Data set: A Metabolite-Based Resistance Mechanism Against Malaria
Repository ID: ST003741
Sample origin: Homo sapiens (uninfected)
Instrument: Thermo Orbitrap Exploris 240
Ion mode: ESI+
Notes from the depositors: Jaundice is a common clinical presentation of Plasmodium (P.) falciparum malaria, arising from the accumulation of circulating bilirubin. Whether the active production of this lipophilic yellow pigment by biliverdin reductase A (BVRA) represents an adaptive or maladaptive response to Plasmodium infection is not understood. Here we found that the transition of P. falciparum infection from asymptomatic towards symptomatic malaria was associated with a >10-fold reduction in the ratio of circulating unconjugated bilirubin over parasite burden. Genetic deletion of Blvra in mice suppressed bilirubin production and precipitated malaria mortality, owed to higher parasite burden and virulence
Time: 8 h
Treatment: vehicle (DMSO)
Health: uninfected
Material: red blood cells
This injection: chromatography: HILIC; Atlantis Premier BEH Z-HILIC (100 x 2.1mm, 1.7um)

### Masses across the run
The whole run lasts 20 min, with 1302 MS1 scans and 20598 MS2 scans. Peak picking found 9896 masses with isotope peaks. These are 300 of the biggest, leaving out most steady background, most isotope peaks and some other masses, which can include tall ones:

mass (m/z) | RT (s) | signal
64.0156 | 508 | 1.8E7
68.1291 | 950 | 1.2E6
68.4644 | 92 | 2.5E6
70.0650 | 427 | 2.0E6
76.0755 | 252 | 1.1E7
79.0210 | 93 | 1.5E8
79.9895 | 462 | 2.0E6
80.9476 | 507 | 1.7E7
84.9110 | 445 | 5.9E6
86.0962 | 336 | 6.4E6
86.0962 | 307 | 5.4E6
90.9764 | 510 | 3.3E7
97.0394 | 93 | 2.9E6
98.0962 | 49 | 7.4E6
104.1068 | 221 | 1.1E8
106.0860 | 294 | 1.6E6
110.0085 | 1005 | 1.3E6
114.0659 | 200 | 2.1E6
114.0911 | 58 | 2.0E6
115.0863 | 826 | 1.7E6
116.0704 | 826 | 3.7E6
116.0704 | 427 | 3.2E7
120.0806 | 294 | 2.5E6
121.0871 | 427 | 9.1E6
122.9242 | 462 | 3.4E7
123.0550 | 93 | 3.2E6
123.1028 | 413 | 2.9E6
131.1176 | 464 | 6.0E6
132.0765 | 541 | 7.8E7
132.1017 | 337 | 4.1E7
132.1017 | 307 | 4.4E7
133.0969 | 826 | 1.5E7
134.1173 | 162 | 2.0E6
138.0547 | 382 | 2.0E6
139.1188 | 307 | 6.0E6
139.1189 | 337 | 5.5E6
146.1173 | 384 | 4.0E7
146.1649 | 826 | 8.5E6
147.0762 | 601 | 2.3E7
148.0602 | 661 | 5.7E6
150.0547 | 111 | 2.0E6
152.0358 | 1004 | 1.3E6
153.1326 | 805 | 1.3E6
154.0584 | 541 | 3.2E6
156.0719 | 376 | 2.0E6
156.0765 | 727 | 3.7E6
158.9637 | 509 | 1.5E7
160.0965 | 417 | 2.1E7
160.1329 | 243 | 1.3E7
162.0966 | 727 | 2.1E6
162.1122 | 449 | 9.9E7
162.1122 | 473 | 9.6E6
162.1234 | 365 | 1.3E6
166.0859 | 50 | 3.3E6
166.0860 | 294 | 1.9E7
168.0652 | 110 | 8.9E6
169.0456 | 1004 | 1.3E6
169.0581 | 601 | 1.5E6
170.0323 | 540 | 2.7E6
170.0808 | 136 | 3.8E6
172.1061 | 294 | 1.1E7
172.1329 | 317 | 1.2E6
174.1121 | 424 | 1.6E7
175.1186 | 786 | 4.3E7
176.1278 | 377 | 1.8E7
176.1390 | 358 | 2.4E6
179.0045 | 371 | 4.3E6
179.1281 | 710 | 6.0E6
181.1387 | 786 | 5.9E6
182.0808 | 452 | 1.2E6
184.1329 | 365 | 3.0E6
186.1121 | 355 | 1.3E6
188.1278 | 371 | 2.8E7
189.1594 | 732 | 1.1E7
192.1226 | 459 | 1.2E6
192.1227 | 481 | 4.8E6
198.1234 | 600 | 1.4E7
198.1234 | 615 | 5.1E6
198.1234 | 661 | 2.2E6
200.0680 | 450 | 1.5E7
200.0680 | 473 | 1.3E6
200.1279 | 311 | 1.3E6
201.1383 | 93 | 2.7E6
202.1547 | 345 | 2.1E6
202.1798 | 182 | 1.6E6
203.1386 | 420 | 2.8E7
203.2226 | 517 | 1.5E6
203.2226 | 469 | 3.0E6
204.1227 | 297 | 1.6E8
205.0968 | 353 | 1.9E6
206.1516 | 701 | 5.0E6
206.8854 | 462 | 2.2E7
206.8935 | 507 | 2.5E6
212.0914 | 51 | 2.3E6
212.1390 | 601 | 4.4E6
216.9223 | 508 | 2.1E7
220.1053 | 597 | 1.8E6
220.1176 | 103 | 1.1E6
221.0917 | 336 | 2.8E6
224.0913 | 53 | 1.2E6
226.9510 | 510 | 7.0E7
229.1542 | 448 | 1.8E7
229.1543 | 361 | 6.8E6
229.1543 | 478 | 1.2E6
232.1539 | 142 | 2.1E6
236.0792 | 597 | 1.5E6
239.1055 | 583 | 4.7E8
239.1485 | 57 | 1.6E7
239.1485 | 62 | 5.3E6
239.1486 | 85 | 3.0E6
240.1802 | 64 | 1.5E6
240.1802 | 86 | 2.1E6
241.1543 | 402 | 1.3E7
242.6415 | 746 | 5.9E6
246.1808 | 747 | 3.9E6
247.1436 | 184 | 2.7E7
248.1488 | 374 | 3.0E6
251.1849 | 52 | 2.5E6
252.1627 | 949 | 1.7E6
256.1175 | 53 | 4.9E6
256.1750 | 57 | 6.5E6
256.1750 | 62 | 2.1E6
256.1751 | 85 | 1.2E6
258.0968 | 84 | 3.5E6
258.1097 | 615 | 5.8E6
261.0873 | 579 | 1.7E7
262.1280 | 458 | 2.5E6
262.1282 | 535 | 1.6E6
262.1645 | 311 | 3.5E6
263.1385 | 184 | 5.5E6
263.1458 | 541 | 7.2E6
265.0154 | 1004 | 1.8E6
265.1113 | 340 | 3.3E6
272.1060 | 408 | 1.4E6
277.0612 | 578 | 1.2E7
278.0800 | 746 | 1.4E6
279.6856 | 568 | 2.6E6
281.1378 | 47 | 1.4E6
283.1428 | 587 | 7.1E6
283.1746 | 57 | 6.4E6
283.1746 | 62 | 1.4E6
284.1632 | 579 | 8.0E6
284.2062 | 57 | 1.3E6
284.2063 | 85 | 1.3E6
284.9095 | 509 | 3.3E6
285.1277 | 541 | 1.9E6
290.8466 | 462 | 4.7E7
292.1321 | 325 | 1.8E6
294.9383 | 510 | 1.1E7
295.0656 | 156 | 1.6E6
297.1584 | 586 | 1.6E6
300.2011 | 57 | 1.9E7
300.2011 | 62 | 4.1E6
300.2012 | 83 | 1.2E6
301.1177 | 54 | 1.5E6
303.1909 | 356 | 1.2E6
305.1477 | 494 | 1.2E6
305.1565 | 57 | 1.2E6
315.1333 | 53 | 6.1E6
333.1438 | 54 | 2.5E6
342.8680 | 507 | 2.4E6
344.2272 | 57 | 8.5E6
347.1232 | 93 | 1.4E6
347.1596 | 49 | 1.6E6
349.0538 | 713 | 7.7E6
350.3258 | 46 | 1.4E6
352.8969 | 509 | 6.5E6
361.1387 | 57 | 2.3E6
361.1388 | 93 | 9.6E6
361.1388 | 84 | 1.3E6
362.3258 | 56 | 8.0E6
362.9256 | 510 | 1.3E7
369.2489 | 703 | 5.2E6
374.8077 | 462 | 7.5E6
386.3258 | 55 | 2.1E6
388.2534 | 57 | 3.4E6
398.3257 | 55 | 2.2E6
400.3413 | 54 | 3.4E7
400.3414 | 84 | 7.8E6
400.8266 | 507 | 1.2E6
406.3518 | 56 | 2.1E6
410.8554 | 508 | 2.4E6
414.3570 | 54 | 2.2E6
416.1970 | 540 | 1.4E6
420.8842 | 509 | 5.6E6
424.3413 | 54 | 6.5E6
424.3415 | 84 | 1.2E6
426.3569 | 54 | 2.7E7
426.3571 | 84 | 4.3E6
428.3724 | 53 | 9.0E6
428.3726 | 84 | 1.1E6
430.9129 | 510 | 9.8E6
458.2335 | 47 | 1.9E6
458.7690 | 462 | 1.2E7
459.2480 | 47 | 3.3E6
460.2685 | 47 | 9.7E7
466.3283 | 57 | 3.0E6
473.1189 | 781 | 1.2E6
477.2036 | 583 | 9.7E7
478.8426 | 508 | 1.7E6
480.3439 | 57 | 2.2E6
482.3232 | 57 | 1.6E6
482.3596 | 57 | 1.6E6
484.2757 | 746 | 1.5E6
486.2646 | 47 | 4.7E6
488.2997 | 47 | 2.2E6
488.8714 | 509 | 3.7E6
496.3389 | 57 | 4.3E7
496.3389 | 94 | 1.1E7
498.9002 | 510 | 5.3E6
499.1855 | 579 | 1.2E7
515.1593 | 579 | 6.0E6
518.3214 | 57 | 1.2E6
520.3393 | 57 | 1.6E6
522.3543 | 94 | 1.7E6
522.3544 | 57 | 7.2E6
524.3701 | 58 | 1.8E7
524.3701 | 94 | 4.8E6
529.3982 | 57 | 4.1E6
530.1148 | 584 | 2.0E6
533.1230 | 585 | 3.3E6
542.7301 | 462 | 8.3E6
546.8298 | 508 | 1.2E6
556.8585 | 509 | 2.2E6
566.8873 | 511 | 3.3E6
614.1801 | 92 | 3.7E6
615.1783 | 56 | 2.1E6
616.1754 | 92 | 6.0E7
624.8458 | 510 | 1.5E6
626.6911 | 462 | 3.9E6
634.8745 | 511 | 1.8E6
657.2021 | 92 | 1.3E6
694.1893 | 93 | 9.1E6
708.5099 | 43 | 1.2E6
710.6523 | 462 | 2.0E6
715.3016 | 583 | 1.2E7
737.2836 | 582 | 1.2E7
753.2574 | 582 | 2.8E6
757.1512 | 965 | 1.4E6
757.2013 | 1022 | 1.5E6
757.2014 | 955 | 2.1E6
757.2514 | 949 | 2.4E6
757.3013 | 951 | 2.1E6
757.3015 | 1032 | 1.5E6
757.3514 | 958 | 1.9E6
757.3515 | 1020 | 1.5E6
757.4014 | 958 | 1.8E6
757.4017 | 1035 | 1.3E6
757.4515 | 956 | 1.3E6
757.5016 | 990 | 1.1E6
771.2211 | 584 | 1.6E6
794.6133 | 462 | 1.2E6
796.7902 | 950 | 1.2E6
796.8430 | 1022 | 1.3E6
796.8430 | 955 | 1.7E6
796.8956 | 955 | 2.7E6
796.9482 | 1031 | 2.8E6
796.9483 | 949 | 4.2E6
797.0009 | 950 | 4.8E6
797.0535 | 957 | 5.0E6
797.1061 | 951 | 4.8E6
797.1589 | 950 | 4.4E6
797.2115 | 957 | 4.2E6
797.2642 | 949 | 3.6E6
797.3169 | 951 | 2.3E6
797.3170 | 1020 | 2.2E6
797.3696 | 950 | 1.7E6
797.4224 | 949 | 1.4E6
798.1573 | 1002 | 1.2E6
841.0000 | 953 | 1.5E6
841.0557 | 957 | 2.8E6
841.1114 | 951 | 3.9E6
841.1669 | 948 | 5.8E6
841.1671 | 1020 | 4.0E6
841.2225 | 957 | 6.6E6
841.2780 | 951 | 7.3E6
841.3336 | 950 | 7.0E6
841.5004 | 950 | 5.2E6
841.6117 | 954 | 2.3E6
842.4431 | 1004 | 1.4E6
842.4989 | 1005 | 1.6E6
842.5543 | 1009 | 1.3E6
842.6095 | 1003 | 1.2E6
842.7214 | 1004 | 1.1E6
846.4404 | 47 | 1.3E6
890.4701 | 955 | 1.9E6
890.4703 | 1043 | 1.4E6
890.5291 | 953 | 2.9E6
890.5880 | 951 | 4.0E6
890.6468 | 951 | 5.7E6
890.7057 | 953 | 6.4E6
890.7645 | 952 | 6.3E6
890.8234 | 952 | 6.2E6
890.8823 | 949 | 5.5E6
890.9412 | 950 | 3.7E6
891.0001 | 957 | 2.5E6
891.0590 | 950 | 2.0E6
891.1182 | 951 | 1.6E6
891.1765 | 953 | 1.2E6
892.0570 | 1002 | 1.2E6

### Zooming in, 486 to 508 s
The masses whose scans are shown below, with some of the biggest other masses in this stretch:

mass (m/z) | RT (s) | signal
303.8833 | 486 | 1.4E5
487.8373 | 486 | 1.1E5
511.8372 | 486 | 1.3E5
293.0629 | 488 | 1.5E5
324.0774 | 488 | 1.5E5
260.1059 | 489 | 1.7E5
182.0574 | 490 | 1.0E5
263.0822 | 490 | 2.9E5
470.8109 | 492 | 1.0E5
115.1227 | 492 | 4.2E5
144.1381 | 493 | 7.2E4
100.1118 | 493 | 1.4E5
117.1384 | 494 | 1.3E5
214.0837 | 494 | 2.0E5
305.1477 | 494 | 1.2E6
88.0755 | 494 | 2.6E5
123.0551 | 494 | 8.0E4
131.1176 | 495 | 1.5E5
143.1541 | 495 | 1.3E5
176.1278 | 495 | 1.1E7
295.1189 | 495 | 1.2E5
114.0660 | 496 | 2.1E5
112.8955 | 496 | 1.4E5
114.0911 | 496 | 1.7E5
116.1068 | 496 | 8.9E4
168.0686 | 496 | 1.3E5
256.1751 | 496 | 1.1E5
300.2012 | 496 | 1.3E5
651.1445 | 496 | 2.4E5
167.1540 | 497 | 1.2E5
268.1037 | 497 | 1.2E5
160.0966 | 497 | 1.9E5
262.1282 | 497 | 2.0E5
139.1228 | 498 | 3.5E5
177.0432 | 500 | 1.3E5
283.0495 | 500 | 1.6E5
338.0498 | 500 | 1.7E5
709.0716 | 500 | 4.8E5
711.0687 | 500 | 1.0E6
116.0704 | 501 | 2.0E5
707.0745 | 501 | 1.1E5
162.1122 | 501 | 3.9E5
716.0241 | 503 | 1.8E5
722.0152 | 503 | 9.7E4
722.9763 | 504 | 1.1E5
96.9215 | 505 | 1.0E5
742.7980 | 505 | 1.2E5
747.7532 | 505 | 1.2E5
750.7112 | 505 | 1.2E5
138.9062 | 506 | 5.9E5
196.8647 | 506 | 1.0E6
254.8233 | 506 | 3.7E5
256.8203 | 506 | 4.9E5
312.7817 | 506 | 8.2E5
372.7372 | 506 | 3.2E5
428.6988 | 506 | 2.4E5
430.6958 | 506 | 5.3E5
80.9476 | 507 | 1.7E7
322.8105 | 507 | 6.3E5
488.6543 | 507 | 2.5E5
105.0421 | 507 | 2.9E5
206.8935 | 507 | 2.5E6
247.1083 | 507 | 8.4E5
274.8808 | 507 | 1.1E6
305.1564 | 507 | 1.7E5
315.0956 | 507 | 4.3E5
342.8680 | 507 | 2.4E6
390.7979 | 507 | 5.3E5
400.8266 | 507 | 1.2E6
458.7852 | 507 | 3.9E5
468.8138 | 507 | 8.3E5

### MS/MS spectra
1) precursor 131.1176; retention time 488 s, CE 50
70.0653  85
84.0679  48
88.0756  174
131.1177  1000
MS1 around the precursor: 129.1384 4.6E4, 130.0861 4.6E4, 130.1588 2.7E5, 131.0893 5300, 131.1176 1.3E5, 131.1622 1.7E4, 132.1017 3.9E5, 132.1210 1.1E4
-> Ion C6H15N2O+, likely [M+H]+ of C6H14N2O; structure open. Confidence 0.80.
Assigned peaks: 70.0653 C4H8N+; 88.0756 C4H10NO+; 131.1177 C6H15N2O+ precursor
Structure candidates for C6H14N2O [M+H]+, most likely first: 1-Piperazineethanol, OCCN1CCNCC1, p=0.15; other, p=0.85

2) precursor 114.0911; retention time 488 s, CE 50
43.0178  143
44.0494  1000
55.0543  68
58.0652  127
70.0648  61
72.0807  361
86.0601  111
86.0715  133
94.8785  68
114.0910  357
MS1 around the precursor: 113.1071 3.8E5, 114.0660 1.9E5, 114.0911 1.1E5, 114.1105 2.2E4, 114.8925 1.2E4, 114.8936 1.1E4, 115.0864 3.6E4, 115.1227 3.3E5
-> Composition C6H12NO+; not identified further. Confidence 0.97.
Assigned peaks: 43.0178 C2H3O+; 44.0494 C2H6N+; 55.0543 C4H7+; 58.0652 C3H8N+; 70.0648 C4H8N+; 72.0807 C4H10N+; 86.0601 C4H8NO+; 114.0910 C6H12NO+ precursor

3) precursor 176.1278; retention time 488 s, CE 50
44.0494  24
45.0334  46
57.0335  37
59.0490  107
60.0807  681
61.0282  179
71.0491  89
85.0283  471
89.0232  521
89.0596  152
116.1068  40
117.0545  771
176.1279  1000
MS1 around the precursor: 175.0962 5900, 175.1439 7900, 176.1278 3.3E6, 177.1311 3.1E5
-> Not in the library, but it fragments like Carnitine (C[N+](C)(C)CC(O)CC(=O)[O-]) offset by +14.0157 = +CH2. Likely C8H17NO3, observed as [M+H]+. The link is tentative.
Assigned peaks: 57.0335 C3H5O+; 60.0807 C3H10N+; 61.0282 C2H5O2+; 71.0491 C4H7O+; 85.0283 C4H5O2+; 116.1068 C6H14NO+; 117.0545 C5H9O3+; 176.1279 C8H18NO3+ precursor

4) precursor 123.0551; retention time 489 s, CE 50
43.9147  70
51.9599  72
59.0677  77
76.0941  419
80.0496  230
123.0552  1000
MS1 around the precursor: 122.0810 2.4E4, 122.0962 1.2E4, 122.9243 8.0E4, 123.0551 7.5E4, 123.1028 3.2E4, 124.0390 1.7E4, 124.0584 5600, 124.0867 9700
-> Best ion formula, uncertain: C6H7N2O+. The spectrum may be mixed.

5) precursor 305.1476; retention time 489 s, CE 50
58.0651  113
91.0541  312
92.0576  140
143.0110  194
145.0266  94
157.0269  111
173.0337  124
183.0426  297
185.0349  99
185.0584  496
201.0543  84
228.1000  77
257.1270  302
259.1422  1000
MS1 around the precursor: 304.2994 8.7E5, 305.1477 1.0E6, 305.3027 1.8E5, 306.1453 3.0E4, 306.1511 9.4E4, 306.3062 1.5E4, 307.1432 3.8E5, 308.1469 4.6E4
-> Losses from the precursor: CH2O2 to 259.1422. Fragments with one fitting formula: 91.0541 C7H7+, 58.0651 C3H8N+. No formula scored well. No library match.

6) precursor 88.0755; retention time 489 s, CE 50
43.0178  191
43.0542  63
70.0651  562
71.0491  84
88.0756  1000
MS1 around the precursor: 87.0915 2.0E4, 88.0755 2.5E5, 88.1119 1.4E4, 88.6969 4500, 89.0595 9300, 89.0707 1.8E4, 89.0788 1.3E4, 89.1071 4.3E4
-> Ion C4H10NO+, likely [M+H]+ of C4H9NO; structure open. Confidence 0.93.
Assigned peaks: 43.0178 C2H3O+; 43.0542 C3H7+; 70.0651 C4H8N+; 71.0491 C4H7O+; 88.0756 C4H10NO+ precursor

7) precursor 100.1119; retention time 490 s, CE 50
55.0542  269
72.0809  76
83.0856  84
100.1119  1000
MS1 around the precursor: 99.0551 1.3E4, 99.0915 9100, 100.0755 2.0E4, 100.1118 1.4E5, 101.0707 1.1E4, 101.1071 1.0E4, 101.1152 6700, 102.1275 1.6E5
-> Ion C6H14N+, likely [M+H]+ of C6H13N; structure open. Confidence 0.88.
Assigned peaks: 55.0542 C4H7+; 72.0809 C4H10N+; 83.0856 C6H11+; 100.1119 C6H14N+ precursor
Structure candidates for C6H13N [M+H]+, most likely first: Cyclohexylamine, NC1CCCCC1, p=0.12; 2,2,3,3-tetramethylaziridine, CC1(C)NC1(C)C, p=0.04; other, p=0.84

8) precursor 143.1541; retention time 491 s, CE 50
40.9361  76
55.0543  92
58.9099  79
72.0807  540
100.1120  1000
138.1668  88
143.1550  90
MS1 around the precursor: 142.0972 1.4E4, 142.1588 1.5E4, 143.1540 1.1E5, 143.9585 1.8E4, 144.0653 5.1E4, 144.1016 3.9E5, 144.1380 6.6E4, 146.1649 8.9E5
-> Composition C8H19N2+; not identified further. Confidence 1.00.
Assigned peaks: 55.0543 C4H7+; 72.0807 C4H10N+; 100.1120 C6H14N+; 143.1550 C8H19N2+ precursor

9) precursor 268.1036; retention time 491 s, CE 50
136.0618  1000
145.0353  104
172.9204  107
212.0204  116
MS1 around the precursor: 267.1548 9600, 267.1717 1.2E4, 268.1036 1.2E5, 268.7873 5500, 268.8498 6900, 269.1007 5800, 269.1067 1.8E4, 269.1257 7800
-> Composition C10H14N5O4+; not identified further. Confidence 0.93.
Assigned peaks: 136.0618 C5H6N5+
Structure candidates for C10H13N5O4 [M+H]+, most likely first: 2-(hydroxymethyl)-5-(2-imino-1H-purin-9-yl)oxolane-3,4-diol, N=c1nc2c(c[nH]1)ncn2C1OC(CO)C(O)C1O, p=0.15; Adenosine, Nc1ncnc2c1ncn2C1OC(CO)C(O)C1O, p=0.06; 2-(6-aminopurin-9-yl)oxane-3,4,5-triol, Nc1ncnc2c1ncn2C1OCC(O)C(O)C1O, p=0.04; other, p=0.75

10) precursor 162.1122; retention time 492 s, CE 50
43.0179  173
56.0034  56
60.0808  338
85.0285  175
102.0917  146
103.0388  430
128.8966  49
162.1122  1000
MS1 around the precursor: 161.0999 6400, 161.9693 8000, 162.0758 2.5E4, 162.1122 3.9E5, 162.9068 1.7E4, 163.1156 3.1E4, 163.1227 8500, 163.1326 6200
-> Composition C7H16NO3+; not identified further. Confidence 1.00. Class: Organonitrogen compounds.
Assigned peaks: 43.0179 C2H3O+; 60.0808 C3H10N+; 85.0285 C4H5O2+; 102.0917 C5H12NO+; 103.0388 C4H7O3+; 162.1122 C7H16NO3+ precursor

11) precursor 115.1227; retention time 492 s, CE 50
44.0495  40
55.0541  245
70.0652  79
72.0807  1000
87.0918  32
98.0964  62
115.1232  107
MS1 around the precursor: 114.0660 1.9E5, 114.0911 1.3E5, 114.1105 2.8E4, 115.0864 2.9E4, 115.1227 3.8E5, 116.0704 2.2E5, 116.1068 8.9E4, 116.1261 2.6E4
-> Ion C6H15N2+, likely [M+H]+ of C6H14N2; structure open. Confidence 0.74.
Assigned peaks: 55.0541 C4H7+; 70.0652 C4H8N+; 72.0807 C4H10N+; 98.0964 C6H12N+; 115.1232 C6H15N2+ precursor
Structure candidates for C6H14N2 [M+H]+, most likely first: 2,4,5-trimethylimidazolidine, CC1NC(C)C(C)N1, p=0.05; 2-methyl-1,3-diazepane, CC1NCCCCN1, p=0.04; N'-ethenylbutane-1,4-diamine, C=CNCCCCN, p=0.04; 2-(aziridin-1-yl)-2-methylpropan-1-amine, CC(C)(CN)N1CC1, p=0.03; other, p=0.84

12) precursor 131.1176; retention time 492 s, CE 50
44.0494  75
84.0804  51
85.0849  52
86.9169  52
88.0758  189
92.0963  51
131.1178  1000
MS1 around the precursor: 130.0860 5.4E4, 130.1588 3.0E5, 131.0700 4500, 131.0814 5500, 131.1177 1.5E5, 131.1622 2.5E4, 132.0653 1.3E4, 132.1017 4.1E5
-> [M+H]+ of C6H14N2O; best candidate, uncertain: 1-Piperazineethanol, OCCN1CCNCC1. Confidence 0.57.
Assigned peaks: 44.0494 C2H6N+; 84.0804 C5H10N+; 88.0758 C4H10NO+; 131.1178 C6H15N2O+ precursor
Structure candidates for C6H14N2O [M+H]+, most likely first: 1-Piperazineethanol, OCCN1CCNCC1, p=0.57; other, p=0.43

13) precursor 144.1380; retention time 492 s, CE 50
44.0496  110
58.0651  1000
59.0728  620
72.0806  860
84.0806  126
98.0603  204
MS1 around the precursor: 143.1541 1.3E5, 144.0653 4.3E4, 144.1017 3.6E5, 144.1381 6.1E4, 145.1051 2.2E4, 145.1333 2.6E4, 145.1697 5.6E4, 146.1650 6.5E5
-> Composition C8H18NO+; not identified further. Confidence 1.00.
Assigned peaks: 44.0496 C2H6N+; 58.0651 C3H8N+; 72.0806 C4H10N+; 84.0806 C5H10N+
Structure candidates for C8H18NO [M]+, most likely first: Butyro-betaine, CCCC(=O)C[N+](C)(C)C, p=0.07; CC(=O)C(C)C[N+](C)(C)C (in silico), p=0.03; CCC(=O)C(C)[N+](C)(C)C (in silico), p=0.03; other, p=0.87

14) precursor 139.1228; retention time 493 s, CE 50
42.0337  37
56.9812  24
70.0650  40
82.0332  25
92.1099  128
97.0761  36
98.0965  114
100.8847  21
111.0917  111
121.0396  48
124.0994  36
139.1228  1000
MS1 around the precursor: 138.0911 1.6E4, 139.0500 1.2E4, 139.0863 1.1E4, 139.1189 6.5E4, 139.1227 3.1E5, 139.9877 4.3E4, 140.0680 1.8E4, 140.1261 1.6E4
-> Composition C8H15N2+; not identified further. Confidence 1.00.
Assigned peaks: 42.0337 C2H4N+; 70.0650 C4H8N+; 97.0761 C5H9N2+; 98.0965 C6H12N+; 111.0917 C6H11N2+; 139.1228 C8H15N2+ precursor

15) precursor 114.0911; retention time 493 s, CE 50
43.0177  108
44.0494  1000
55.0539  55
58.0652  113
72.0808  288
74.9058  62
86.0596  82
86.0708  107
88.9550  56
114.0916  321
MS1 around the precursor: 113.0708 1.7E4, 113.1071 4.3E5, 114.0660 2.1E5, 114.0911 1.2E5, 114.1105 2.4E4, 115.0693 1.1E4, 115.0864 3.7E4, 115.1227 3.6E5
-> Composition C6H12NO+; not identified further. Confidence 0.97.
Assigned peaks: 43.0177 C2H3O+; 44.0494 C2H6N+; 55.0539 C4H7+; 58.0652 C3H8N+; 72.0808 C4H10N+; 86.0596 C4H8NO+; 114.0916 C6H12NO+ precursor

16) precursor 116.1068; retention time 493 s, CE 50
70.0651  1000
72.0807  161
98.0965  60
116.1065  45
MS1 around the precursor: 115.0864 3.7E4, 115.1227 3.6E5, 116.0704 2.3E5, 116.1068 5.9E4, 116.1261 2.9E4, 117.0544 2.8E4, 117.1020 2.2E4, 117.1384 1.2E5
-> Composition C6H14NO+; not identified further. Confidence 1.00.
Assigned peaks: 70.0651 C4H8N+; 72.0807 C4H10N+; 98.0965 C6H12N+; 116.1065 C6H14NO+ precursor

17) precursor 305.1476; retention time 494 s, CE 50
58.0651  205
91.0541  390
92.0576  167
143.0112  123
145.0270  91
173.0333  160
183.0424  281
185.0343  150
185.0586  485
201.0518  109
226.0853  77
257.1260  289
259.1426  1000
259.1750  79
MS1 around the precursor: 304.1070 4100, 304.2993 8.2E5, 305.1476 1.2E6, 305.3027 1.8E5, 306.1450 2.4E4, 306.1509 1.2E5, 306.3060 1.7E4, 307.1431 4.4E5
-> Losses from the precursor: CH2O2 to 259.1426. Fragments with one fitting formula: 91.0541 C7H7+, 58.0651 C3H8N+. No formula scored well. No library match.

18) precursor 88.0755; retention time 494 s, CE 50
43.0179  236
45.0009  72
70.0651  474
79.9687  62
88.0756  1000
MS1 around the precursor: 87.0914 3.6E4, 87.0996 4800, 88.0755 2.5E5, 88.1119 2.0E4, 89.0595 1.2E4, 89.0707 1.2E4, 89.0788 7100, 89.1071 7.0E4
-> Ion C4H10NO+, likely [M+H]+ of C4H9NO; structure open. Confidence 0.80.
Assigned peaks: 43.0179 C2H3O+; 70.0651 C4H8N+; 88.0756 C4H10NO+ precursor
Structure candidates for C4H9NO [M+H]+, most likely first: 3-aminobut-3-en-2-ol, C=C(N)C(C)O, p=0.10; 2-(1-Aziridinyl)ethanol, OCCN1CC1, p=0.05; (1-methylaziridin-2-yl)methanol, CN1CC1CO, p=0.04; other, p=0.81

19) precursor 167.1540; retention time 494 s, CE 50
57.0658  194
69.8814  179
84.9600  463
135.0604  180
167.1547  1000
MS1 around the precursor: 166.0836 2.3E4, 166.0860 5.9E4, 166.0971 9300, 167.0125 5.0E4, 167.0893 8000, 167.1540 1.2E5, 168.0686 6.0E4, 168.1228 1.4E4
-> Composition C10H19N2+; not identified further. Another ion of the same compound would help confirm this. Much of the strong signal is not assigned to this ion.

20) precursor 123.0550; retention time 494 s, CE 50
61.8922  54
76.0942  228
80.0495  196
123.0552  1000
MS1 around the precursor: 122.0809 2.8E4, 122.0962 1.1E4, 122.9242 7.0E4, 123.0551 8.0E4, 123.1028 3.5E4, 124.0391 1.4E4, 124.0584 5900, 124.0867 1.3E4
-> Best ion formula, uncertain: C6H7N2O+. The spectrum may be mixed.

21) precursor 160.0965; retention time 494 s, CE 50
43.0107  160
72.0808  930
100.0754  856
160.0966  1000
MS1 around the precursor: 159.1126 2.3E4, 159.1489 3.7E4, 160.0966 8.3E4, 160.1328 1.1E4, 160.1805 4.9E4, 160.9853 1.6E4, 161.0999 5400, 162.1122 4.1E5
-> Ion C7H14NO3+, likely [M+H]+ of C7H13NO3; structure open. Confidence 0.75. Class: Carboxylic acids and derivatives.
Assigned peaks: 72.0808 C4H10N+; 100.0754 C5H10NO+; 160.0966 C7H14NO3+ precursor

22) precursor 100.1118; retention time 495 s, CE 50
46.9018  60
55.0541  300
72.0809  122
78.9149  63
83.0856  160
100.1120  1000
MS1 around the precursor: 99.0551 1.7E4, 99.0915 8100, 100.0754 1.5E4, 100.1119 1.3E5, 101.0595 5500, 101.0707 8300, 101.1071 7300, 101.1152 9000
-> Composition C6H14N+; not identified further. Confidence 1.00. Class: Organonitrogen compounds.
Assigned peaks: 55.0541 C4H7+; 72.0809 C4H10N+; 83.0856 C6H11+; 100.1120 C6H14N+ precursor

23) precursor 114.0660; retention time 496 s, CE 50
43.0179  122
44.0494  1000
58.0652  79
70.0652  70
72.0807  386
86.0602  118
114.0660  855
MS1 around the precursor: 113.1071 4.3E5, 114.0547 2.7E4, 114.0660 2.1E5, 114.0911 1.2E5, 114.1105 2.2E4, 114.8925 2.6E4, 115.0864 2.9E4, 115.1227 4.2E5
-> Likely Creatinine, CN1CC(=O)NC1=N (C4H7N3O, [M+H]+). Confidence 0.87. Class: Carboxylic acids and derivatives.
Assigned peaks: 43.0179 C2H3O+; 44.0494 C2H6N+; 58.0652 C3H8N+; 114.0660 C4H8N3O+ precursor
Structure candidates for C4H7N3O [M+H]+, most likely first: Creatinine, CN1CC(=O)NC1=N, p=0.87; other, p=0.13

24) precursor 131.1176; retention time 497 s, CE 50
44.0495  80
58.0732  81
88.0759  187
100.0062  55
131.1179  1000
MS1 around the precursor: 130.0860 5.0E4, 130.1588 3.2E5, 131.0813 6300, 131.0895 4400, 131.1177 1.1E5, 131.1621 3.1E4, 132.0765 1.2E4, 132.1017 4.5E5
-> Ion C6H15N2O+, likely [M+H]+ of C6H14N2O; structure open. Confidence 0.78.
Assigned peaks: 44.0495 C2H6N+; 88.0759 C4H10NO+; 131.1179 C6H15N2O+ precursor

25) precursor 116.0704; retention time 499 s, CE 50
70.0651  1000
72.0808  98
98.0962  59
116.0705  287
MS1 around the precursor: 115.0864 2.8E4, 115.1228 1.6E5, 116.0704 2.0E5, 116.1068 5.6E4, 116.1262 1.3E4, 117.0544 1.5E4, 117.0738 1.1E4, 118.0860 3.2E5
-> Ion C5H10NO2+, likely [M+H]+ of C5H9NO2; structure open. Confidence 0.76. Class: Carboxylic acids and derivatives.
Assigned peaks: 70.0651 C4H8N+; 72.0808 C4H10N+; 116.0705 C5H10NO2+ precursor
Structure candidates for C5H9NO2 [M+H]+, most likely first: Proline, O=C(O)C1CCCN1, p=0.37; Allylglycine, C=CCC(N)C(=O)O, p=0.03; other, p=0.60

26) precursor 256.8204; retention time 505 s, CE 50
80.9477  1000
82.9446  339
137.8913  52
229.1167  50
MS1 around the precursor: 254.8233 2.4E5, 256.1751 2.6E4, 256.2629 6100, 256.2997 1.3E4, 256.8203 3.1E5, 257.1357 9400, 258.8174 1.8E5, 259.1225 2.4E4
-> Reads as inorganic or metal-containing ion. This scan alone may not settle the call. Confidence 0.78.

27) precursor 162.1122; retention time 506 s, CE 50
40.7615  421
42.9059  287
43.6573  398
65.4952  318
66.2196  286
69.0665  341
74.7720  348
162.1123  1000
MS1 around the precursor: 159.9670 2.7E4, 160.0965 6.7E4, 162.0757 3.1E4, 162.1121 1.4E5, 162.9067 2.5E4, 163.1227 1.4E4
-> Composition C7H16NO3+; not identified further. This scan alone may not settle the call. Much of the strong signal is not assigned to this ion.

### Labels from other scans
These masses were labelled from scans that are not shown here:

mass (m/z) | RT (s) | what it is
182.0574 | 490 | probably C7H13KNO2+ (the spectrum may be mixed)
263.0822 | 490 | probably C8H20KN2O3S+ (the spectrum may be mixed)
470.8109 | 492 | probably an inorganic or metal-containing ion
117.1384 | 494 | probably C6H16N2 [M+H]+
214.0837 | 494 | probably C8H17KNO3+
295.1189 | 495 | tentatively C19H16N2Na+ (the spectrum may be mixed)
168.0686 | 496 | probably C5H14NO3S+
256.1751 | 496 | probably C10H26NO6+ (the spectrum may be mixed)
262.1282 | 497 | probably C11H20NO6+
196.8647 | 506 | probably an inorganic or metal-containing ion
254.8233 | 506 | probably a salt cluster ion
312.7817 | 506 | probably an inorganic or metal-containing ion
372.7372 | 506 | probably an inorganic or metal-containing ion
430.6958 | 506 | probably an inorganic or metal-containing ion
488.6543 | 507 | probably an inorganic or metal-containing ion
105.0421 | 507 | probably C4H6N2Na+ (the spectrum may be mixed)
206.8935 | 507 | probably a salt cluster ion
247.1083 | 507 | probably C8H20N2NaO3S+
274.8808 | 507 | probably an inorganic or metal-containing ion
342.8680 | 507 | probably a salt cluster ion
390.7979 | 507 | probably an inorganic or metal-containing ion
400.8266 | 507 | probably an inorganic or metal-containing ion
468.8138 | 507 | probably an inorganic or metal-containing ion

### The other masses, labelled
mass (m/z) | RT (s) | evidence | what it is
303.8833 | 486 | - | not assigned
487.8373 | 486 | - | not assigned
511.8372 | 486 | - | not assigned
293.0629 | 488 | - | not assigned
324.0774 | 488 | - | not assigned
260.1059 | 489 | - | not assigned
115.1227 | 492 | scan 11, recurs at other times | probably C6H14N2 [M+H]+ (perhaps background, or a peak's tail)
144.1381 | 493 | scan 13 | C8H18NO+
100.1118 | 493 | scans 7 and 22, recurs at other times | probably C6H13N [M+H]+ (perhaps background, or a peak's tail)
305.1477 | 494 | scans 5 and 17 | not assigned
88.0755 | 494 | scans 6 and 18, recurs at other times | probably C4H9NO [M+H]+ (perhaps background, or a peak's tail)
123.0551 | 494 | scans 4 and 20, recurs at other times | tentatively C6H7N2O+ (the spectrum may be mixed) (perhaps background, or a peak's tail)
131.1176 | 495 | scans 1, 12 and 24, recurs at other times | tentatively 1-Piperazineethanol, C6H14N2O [M+H]+, usually a lab contaminant (perhaps background, or a peak's tail)
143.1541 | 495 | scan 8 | C8H19N2+
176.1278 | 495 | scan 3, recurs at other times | probably C8H17NO3 [M+H]+ (perhaps background, or a peak's tail)
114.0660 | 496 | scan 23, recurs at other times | likely Creatinine, C4H7N3O [M+H]+ (perhaps background, or a peak's tail)
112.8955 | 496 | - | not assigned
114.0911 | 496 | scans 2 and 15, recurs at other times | C6H12NO+ (perhaps background, or a peak's tail)
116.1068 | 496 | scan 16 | C6H14NO+
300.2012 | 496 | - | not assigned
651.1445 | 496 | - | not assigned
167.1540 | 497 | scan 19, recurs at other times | probably C10H19N2+ (the spectrum may be mixed) (perhaps background, or a peak's tail)
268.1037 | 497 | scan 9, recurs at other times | C10H14N5O4+ (perhaps background, or a peak's tail)
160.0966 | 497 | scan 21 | probably C7H13NO3 [M+H]+
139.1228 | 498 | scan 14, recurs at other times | C8H15N2+ (perhaps background, or a peak's tail)
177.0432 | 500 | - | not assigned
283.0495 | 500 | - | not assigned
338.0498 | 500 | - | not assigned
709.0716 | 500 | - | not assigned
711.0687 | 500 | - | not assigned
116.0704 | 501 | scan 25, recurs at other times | probably C5H9NO2 [M+H]+ (perhaps background, or a peak's tail)
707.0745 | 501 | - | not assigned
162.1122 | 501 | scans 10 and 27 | C7H16NO3+
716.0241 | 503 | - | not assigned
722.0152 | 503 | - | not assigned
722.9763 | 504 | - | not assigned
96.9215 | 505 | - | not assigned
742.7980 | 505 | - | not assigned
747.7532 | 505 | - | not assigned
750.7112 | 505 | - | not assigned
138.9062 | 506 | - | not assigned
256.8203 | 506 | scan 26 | probably an inorganic or metal-containing ion
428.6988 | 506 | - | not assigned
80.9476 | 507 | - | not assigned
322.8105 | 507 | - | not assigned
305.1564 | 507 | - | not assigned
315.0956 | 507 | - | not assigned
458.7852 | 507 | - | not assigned